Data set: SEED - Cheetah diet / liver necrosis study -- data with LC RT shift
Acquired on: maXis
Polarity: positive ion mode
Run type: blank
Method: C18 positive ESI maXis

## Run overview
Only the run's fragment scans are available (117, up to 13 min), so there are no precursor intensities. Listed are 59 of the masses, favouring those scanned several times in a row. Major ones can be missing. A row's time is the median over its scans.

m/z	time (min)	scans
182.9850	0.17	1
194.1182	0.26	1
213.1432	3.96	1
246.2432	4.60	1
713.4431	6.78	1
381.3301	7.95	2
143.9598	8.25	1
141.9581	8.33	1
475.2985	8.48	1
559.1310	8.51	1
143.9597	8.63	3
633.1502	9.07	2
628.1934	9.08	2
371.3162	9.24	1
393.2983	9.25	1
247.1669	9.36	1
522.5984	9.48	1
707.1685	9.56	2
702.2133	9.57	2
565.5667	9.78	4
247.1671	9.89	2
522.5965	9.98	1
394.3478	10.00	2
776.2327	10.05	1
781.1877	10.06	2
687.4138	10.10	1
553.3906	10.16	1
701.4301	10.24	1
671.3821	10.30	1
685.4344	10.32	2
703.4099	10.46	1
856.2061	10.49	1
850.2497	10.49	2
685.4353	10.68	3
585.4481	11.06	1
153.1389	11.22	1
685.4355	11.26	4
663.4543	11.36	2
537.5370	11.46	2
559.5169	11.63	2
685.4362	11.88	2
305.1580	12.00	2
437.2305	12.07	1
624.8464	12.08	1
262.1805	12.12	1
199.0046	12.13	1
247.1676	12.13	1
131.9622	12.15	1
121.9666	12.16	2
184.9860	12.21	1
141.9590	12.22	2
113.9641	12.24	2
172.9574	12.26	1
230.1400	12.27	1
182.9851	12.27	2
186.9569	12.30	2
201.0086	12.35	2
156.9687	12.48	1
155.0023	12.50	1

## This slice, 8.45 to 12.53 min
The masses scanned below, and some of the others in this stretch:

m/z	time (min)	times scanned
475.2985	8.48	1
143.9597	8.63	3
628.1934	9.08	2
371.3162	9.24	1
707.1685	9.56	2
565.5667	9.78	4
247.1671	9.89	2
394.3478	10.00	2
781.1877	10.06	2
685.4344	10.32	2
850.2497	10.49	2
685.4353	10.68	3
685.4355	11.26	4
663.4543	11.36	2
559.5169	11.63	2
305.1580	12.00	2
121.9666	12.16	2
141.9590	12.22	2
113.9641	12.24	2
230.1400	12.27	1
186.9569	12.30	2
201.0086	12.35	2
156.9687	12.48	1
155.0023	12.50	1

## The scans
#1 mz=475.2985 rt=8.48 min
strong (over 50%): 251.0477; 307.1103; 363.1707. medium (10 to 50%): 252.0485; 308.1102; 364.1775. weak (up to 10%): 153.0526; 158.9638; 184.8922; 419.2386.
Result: C28H44O4P+; most likely C28H43O4P as [M+H]+. No structure assigned.
Peak assignments:
251.0477 C12H12O4P+
307.1103 C16H20O4P+
363.1707 C20H28O4P+

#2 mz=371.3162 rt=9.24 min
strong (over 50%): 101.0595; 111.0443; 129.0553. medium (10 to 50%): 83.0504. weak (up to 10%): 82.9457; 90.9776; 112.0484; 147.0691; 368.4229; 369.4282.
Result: Tentative: Di(2-ethylhexyl) adipate (C22H42O4, [M+H]+), CCCCC(CC)COC(=O)CCCCC(=O)OCC(CC)CCCC, or a close isomer.
Peak assignments:
101.0595 C5H9O2+
111.0443 C6H7O2+
129.0553 C6H9O3+

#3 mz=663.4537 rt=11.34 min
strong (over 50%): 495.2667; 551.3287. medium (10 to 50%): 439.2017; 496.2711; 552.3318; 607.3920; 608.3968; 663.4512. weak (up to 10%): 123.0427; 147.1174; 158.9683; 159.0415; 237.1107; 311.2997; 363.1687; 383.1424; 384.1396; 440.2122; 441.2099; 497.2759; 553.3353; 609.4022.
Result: Level 2: Tris(2,4-di-tert-butylphenyl)phosphate | C42H63O4P | [M+H]+ | CC(C)(C)c1ccc(OP(=O)(Oc2ccc(C(C)(C)C)cc2C(C)(C)C)Oc2ccc(C(C)(C)C)cc2C(C)(C)C)c(C(C)(C)C)c1.
Peak assignments:
383.1424 C22H24O4P+
439.2017 C26H32O4P+
495.2667 C30H40O4P+
551.3287 C34H48O4P+
607.3920 C38H56O4P+
663.4512 C42H64O4P+ (precursor)

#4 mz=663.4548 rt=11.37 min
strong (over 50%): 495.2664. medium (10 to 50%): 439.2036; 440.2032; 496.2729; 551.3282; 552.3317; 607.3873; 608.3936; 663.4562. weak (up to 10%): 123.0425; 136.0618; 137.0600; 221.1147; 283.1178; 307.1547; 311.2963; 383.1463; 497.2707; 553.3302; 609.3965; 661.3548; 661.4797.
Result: [M+H]+ of Tris(2,4-di-tert-butylphenyl)phosphate (C42H63O4P); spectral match. CC(C)(C)c1ccc(OP(=O)(Oc2ccc(C(C)(C)C)cc2C(C)(C)C)Oc2ccc(C(C)(C)C)cc2C(C)(C)C)c(C(C)(C)C)c1.
Peak assignments:
439.2036 C26H32O4P+
495.2664 C30H40O4P+
496.2729 C30H41O4P+•
551.3282 C34H48O4P+
663.4562 C42H64O4P+ (precursor)

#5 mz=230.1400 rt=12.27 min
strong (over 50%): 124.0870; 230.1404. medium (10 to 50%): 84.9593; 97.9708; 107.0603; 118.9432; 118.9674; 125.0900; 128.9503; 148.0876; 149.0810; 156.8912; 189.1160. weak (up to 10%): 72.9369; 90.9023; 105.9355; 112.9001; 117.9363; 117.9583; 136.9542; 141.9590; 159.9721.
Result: Best ion formula, uncertain: C12H16N5+. This scan alone may not settle the call.

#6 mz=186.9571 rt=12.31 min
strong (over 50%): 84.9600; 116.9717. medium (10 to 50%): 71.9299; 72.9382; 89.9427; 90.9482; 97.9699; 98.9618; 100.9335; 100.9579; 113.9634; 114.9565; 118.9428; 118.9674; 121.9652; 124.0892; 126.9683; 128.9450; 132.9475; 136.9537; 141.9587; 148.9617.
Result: Likely inorganic or metal-containing ion.

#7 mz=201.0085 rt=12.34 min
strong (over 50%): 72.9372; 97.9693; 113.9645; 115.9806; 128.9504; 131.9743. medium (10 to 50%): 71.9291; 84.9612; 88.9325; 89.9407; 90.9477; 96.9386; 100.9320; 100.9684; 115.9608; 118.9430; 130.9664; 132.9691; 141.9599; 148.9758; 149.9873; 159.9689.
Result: Likely inorganic or metal-containing ion.

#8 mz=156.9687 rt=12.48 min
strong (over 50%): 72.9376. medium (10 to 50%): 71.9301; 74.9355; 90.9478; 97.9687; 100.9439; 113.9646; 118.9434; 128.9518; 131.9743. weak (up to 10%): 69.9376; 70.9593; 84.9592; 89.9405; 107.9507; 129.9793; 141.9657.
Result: Likely inorganic or metal-containing ion.

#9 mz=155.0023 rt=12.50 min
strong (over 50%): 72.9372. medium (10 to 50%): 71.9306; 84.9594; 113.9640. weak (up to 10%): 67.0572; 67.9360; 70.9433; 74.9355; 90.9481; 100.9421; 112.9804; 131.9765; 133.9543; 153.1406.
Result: Likely inorganic or metal-containing ion.

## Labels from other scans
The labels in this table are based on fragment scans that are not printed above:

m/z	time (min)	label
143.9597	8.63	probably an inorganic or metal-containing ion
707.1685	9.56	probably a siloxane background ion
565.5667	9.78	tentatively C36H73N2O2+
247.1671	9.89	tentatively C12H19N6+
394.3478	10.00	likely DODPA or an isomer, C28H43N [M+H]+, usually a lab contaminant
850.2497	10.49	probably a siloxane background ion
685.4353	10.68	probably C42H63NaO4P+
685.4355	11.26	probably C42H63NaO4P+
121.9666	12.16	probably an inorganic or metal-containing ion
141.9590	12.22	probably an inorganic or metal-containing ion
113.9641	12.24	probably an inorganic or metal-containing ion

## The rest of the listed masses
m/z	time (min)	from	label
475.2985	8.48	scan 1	probably C28H43O4P [M+H]+
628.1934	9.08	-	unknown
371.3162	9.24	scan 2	tentatively Di(2-ethylhexyl) adipate or an isomer, C22H42O4 [M+H]+, usually a lab contaminant
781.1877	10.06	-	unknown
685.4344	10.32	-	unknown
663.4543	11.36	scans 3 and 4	putatively Tris(2,4-di-tert-butylphenyl)phosphate, C42H63O4P [M+H]+, usually a lab contaminant
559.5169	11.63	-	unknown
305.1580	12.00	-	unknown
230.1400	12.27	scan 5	tentatively C12H16N5+
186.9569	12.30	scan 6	probably an inorganic or metal-containing ion
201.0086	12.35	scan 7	probably an inorganic or metal-containing ion
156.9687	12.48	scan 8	probably an inorganic or metal-containing ion
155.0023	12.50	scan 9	probably an inorganic or metal-containing ion